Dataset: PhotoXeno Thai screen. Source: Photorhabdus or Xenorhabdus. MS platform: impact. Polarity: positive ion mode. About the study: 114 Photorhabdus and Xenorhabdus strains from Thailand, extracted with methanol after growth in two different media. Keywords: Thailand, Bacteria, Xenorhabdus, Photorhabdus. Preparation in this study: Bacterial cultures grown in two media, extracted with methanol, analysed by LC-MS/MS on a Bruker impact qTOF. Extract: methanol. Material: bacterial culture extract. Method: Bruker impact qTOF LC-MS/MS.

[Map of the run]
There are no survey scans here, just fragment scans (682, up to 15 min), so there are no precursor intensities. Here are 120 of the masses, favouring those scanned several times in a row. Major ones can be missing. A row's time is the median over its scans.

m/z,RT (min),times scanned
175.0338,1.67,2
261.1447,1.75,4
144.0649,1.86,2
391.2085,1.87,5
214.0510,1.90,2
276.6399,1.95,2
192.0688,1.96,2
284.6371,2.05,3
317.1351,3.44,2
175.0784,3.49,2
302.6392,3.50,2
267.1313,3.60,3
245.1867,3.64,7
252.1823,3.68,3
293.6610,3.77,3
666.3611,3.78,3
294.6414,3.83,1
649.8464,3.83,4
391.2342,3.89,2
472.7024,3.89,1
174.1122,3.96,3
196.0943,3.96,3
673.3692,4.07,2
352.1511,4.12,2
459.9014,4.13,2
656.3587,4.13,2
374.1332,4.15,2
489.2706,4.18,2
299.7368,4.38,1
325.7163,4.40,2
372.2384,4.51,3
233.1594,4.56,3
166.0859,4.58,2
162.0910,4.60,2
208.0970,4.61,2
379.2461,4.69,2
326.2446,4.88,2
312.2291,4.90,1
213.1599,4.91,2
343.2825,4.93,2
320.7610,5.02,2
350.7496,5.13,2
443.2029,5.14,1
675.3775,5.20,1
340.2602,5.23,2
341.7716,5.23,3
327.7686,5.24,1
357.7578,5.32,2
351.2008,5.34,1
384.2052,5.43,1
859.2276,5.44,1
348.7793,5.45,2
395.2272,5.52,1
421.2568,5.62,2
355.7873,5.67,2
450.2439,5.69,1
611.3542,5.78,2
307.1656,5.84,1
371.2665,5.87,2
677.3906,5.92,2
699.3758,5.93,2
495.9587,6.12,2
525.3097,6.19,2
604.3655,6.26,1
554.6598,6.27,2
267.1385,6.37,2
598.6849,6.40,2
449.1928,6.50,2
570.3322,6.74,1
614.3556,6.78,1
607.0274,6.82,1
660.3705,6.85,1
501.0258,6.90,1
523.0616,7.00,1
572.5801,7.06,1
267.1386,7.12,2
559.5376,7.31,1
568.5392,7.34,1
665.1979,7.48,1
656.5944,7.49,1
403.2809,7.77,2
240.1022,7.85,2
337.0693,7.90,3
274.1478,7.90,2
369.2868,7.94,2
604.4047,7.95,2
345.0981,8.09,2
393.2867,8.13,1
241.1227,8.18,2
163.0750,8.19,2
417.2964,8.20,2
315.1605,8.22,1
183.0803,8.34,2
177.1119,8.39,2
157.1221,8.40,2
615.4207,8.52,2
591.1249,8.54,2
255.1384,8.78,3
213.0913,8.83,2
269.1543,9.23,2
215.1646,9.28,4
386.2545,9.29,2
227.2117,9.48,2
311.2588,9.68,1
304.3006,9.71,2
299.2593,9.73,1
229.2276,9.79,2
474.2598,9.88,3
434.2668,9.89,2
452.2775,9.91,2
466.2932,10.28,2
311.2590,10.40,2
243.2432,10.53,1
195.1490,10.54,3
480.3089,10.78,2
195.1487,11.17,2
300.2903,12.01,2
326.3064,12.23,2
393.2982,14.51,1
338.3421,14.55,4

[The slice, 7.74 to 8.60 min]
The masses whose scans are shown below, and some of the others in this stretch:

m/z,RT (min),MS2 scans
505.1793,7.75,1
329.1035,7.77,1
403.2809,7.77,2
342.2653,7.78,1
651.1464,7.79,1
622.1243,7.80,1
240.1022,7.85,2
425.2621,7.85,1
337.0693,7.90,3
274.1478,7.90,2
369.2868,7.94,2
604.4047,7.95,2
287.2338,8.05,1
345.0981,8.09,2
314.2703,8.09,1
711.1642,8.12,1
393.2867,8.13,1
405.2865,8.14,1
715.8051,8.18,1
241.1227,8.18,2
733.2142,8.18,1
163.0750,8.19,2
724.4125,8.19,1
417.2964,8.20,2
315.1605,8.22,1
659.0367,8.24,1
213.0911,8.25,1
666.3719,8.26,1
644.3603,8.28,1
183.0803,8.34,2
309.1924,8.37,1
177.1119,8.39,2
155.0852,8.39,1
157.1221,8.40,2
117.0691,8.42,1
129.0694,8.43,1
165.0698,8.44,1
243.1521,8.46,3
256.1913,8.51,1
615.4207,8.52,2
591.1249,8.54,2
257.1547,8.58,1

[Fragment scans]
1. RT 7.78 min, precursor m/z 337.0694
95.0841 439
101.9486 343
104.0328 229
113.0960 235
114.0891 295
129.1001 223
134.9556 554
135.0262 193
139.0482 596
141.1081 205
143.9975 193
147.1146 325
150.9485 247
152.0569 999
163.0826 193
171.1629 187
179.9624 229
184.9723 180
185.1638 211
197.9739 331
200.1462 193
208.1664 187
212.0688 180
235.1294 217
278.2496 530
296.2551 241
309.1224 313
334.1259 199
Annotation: Ion formula probably C19H13O6+. A better scan would help confirm this. Some main peaks are unassigned, so the spectrum may be mixed.

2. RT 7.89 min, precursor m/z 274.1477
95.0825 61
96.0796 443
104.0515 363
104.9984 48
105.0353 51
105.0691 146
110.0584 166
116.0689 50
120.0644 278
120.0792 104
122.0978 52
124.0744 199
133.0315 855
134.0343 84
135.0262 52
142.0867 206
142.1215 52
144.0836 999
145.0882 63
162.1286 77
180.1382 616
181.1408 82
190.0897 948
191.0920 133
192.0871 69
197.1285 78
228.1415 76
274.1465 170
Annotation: Candidate ion formulas, none certain: C13H24NO3S+ 0.53. The first would be C13H23NO3S as [M+H]+. Under C13H24NO3S+: peaks explained: 228.1415 C12H22NOS+, 190.0897 C8H16NO2S+, 180.1382 C11H18NO+, 144.0836 C7H14NS+, 142.1215 C8H16NO+, 142.0867 C7H12NO2+, 135.0262 C8H7S+, 133.0315 C5H9O2S+, 124.0744 C7H10NO+, 120.0792 C8H10N+, 120.0644 C4H10NO3+, 116.0689 C5H10NO2+, 110.0584 C6H8NO+, 105.0691 C8H9+, 105.0353 C4H9OS+, 104.0515 C4H10NS+, 96.0796 C6H10N+.

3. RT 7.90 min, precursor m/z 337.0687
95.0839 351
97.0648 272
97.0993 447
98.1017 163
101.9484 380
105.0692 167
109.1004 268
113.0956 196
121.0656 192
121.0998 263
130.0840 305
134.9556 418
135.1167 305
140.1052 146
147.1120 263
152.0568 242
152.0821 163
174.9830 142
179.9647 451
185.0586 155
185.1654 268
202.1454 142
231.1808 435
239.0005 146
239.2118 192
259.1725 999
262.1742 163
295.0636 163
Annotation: Ion formula probably C19H13O6+. A better scan would help confirm this. Some main peaks are unassigned, so the spectrum may be mixed.

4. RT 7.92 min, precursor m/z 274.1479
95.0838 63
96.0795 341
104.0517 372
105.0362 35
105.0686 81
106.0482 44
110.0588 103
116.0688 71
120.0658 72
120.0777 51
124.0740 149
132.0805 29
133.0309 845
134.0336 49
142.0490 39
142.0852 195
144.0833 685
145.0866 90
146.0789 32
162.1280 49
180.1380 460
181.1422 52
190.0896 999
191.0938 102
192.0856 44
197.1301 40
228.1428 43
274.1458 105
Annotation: Candidate ion formulas, none certain: C13H24NO3S+ 0.52. The first would be C13H23NO3S as [M+H]+. Under C13H24NO3S+: assigned ions: 228.1428 C12H22NOS+, 190.0896 C8H16NO2S+, 180.1380 C11H18NO+, 162.1280 C11H16N+, 144.0833 C7H14NS+, 142.0852 C7H12NO2+, 133.0309 C5H9O2S+, 124.0740 C7H10NO+, 120.0658 C4H10NO3+, 116.0688 C5H10NO2+, 110.0588 C6H8NO+, 106.0482 C3H8NO3+, 105.0686 C8H9+, 104.0517 C4H10NS+, 96.0795 C6H10N+, 95.0838 C7H11+.

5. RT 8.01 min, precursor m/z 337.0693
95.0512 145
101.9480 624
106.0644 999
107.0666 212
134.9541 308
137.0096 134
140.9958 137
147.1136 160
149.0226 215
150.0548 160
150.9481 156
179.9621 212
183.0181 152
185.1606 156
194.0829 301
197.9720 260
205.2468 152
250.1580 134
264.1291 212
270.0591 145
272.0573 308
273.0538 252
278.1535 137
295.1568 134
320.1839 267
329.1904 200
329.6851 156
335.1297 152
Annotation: Ion formula probably C19H13O6+. A better scan would help confirm this. Some main peaks are unassigned, so the spectrum may be mixed.

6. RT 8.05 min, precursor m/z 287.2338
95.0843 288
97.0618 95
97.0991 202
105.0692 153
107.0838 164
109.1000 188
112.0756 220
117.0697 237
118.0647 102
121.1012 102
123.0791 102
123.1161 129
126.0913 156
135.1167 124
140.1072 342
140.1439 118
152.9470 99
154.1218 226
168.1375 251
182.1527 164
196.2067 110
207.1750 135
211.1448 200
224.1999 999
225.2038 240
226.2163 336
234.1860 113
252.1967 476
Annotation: Mass differences fit H2O + NH3 to 252.1967. Fragments with one fitting formula: 140.1439 C9H18N+, 135.1167 C10H15+, 121.1012 C9H13+, 97.0991 C7H13+.

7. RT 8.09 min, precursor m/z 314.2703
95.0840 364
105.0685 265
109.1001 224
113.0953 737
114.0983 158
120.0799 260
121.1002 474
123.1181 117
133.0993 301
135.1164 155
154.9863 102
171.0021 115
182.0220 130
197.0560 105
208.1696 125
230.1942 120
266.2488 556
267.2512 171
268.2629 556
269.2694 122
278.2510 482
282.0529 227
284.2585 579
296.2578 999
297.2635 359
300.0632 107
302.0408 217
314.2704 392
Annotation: Ion formula probably C18H36NO3+. A better scan would help confirm this. Estimated probability 0.85.
Assigned peaks: 95.0840 C7H11+ | 105.0685 C8H9+ | 109.1001 C8H13+ | 113.0953 C7H13O+ | 120.0799 C8H10N+ | 121.1002 C9H13+ | 133.0993 C10H13+ | 135.1164 C10H15+ | 266.2488 C17H32NO+ loss of CH4O2 | 268.2629 C17H34NO+ loss of CH2O2 | 284.2585 C17H34NO2+ loss of CH2O | 296.2578 C18H34NO2+ loss of H2O | 314.2704 C18H36NO3+ precursor

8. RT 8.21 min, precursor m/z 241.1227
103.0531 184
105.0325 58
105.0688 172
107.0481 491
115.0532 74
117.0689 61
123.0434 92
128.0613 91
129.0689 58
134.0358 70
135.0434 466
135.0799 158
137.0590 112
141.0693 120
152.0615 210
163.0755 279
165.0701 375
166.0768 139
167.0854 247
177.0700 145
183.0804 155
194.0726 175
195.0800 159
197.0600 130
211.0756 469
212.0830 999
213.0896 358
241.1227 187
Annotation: Ion formula probably C16H17O2+. Possibly formed in the source. Estimated probability 0.52.
Assigned peaks: 103.0531 C8H7+ loss of C8H10O2 | 105.0325 C7H5O+ loss of C9H12O | 105.0688 C8H9+ loss of C8H8O2 | 107.0481 C7H7O+ loss of C9H10O | 115.0532 C9H7+ loss of C7H10O2 | 117.0689 C9H9+ loss of C7H8O2 | 123.0434 C7H7O2+ loss of C9H10 | 129.0689 C10H9+ loss of C6H8O2 | 135.0434 C8H7O2+ loss of C8H10 | 135.0799 C9H11O+ loss of C7H6O | 137.0590 C8H9O2+ loss of C8H8 | 141.0693 C11H9+ loss of C5H8O2 | 163.0755 C10H11O2+ loss of C6H6 | 165.0701 C13H9+ loss of C3H8O2 | 167.0854 C13H11+ loss of C3H6O2 | 177.0700 C14H9+ | 183.0804 C13H11O+ loss of C3H6O | 195.0800 C14H11O+ loss of C2H6O | 197.0600 C13H9O2+ loss of C3H8 | 211.0756 C14H11O2+ loss of C2H6 | 213.0896 C14H13O2+ loss of C2H4 | 241.1227 C16H17O2+ precursor

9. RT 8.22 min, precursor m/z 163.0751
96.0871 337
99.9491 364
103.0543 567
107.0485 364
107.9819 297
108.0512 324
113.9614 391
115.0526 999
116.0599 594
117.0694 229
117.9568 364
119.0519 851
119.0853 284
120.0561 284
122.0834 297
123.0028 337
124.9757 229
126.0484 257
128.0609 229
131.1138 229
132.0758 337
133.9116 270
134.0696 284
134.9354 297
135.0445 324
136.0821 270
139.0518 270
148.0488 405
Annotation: Ion formula probably C10H11O2+. Some main peaks are unassigned, so the spectrum may be mixed.

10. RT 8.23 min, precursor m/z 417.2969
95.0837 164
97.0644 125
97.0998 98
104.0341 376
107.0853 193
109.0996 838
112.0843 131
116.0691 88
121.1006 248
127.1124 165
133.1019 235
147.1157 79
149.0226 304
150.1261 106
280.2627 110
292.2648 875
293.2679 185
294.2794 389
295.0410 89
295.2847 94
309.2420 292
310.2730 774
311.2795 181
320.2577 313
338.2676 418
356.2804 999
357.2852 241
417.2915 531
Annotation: Likely formula C21H40N2O6 ([M+H]+, ion C21H41N2O6+). Estimated probability 0.75.
Assigned peaks: 95.0837 C7H11+ | 97.0644 C6H9O+ | 97.0998 C7H13+ | 104.0341 C3H6NO3+ | 107.0853 C8H11+ | 109.0996 C8H13+ | 116.0691 C5H10NO2+ | 121.1006 C9H13+ | 127.1124 C8H15O+ | 133.1019 C10H13+ | 147.1157 C11H15+ | 149.0226 C8H5O3+ | 150.1261 C10H16N+ | 280.2627 C18H34NO+ loss of C3H7NO5 | 292.2648 C19H34NO+ loss of C2H7NO5 | 294.2794 C19H36NO+ loss of C2H5NO5 | 309.2420 C19H33O3+ loss of C2H8N2O3 | 310.2730 C19H36NO2+ loss of C2H5NO4 | 320.2577 C20H34NO2+ | 338.2676 C20H36NO3+ loss of CH5NO3 | 356.2804 C20H38NO4+ loss of CH3NO2 | 417.2915 C21H41N2O6+ precursor

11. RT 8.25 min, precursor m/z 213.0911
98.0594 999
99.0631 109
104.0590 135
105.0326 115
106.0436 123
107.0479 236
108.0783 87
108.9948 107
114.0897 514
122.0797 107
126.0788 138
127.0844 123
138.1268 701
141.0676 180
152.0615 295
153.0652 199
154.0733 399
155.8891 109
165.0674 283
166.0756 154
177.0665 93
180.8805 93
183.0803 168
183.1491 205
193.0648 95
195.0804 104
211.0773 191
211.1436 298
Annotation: Ion formula probably C14H13O2+. Some main peaks are unassigned, so the spectrum may be mixed.

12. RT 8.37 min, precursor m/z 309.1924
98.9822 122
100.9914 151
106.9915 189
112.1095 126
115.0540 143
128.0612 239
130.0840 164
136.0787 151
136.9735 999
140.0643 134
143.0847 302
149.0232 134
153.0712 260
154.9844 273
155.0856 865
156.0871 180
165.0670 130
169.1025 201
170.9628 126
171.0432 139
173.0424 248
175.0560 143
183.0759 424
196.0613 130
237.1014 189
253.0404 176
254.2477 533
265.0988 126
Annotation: Fragments with one fitting formula: 115.0540 C9H7+.

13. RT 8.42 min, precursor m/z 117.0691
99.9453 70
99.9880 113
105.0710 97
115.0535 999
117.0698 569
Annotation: The ion is C9H9+.

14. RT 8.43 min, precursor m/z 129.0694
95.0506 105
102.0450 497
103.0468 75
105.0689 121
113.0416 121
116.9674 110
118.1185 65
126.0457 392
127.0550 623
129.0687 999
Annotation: The ion is C10H9+.

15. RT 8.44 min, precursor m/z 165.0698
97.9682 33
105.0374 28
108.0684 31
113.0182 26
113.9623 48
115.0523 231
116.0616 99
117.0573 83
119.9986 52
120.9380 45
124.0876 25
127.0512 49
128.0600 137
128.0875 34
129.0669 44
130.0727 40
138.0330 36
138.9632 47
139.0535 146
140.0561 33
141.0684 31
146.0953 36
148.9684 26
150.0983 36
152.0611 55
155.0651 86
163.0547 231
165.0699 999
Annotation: Ion formula probably C13H9+. A better scan would help confirm this.

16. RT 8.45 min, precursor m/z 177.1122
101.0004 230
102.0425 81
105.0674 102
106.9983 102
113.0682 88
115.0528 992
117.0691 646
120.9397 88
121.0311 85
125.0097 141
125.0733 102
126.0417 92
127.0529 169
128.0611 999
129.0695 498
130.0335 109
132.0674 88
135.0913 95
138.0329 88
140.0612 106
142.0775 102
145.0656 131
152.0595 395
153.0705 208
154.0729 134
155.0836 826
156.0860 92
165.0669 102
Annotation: Unknown.

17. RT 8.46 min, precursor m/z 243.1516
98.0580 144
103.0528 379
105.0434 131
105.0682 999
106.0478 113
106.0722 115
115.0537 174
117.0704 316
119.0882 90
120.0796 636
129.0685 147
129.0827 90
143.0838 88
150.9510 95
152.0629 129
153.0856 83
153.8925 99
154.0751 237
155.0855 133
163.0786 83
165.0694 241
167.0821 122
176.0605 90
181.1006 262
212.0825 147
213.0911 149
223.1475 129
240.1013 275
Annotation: Candidate ion formulas, none certain: C12H23N2OS+ 0.14. Mass differences fit HF to 223.1475.

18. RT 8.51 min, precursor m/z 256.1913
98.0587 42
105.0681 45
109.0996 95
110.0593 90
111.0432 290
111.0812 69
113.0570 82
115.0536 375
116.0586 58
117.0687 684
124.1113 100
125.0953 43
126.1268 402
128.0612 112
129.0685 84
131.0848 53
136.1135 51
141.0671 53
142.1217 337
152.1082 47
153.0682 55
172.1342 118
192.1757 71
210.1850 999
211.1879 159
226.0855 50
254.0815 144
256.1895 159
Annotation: Candidate ion formulas, none certain: C14H26NO3+ 0.67. The first would be C14H25NO3 as [M+H]+. Under C14H26NO3+: assigned product ions: 210.1850 C13H24NO+, 192.1757 C13H22N+, 172.1342 C9H18NO2+, 142.1217 C8H16NO+, 131.0848 C10H11+, 129.0685 C10H9+, 126.1268 C8H16N+, 125.0953 C8H13O+, 124.1113 C8H14N+, 117.0687 C9H9+, 115.0536 C9H7+, 111.0812 C7H11O+, 111.0432 C6H7O2+, 110.0593 C6H8NO+, 109.0996 C8H13+, 105.0681 C8H9+, 98.0587 C5H8NO+. Mass differences fit CH2O2 to 210.1850.

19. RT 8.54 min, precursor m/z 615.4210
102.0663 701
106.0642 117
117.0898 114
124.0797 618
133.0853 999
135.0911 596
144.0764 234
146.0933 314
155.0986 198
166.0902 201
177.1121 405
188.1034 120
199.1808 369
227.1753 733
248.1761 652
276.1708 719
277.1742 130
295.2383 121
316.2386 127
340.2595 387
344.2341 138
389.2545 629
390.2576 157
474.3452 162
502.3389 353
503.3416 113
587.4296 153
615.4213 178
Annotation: Tentatively GameXPeptide F, CC(C)CC1NC(=O)C(Cc2ccc(N)cc2)NC(=O)C(CC(C)C)NC(=O)C(CC(C)C)NC(=O)C(CC(C)C)NC1=O or a related isomer (C33H54N6O5, [M+H]+). A better scan would help confirm this. Estimated probability 0.68.
Assigned peaks: 102.0663 C3H8N3O+ | 106.0642 C7H8N+ | 117.0898 C6H13O2+ | 135.0911 C8H11N2+ | 144.0764 C5H10N3O2+ | 199.1808 C11H23N2O+ | 227.1753 C12H23N2O2+ | 248.1761 C14H22N3O+ | 316.2386 C19H30N3O+ | 344.2341 C20H30N3O2+ | 389.2545 C21H33N4O3+ | 587.4296 C32H55N6O4+ loss of CO | 615.4213 C33H55N6O5+ precursor

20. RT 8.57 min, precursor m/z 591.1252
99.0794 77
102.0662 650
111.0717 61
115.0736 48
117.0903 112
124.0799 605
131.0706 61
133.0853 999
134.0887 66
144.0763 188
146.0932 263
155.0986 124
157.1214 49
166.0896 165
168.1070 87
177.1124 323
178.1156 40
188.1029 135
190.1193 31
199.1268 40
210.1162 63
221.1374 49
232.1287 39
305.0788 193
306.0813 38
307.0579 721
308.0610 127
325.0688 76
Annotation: The ion is C32H24NaO10+.

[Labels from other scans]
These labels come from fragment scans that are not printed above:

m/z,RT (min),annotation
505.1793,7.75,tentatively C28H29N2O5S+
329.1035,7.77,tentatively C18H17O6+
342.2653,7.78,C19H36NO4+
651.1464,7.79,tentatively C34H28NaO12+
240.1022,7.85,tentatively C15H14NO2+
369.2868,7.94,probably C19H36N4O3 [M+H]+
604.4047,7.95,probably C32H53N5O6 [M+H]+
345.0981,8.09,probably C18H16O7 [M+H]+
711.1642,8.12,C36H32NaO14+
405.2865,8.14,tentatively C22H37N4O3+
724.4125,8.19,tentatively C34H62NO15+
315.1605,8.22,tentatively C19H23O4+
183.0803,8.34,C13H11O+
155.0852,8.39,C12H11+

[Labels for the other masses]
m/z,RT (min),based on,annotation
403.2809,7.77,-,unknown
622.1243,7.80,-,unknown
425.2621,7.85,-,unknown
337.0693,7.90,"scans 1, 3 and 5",tentatively C19H13O6+ (the spectrum may be mixed)
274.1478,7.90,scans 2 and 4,unknown
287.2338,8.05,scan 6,unknown
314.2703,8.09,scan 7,tentatively C18H36NO3+
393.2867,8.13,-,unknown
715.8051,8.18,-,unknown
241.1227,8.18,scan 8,tentatively C16H17O2+
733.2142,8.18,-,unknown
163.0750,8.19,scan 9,tentatively C10H11O2+ (the spectrum may be mixed)
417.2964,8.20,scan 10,probably C21H40N2O6 [M+H]+
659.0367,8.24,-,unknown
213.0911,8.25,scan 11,tentatively C14H13O2+ (the spectrum may be mixed)
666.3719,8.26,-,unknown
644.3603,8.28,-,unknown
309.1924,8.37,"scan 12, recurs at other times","unknown (perhaps background, or a peak's tail)"
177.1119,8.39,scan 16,unknown
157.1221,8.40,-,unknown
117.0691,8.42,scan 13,probably C9H9+
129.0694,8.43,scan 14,probably C10H9+
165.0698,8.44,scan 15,tentatively C13H9+
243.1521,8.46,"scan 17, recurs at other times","unknown (perhaps background, or a peak's tail)"
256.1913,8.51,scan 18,unknown
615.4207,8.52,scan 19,"tentatively GameXPeptide F or an isomer, C33H54N6O5 [M+H]+"
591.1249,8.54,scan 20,probably C32H24NaO10+
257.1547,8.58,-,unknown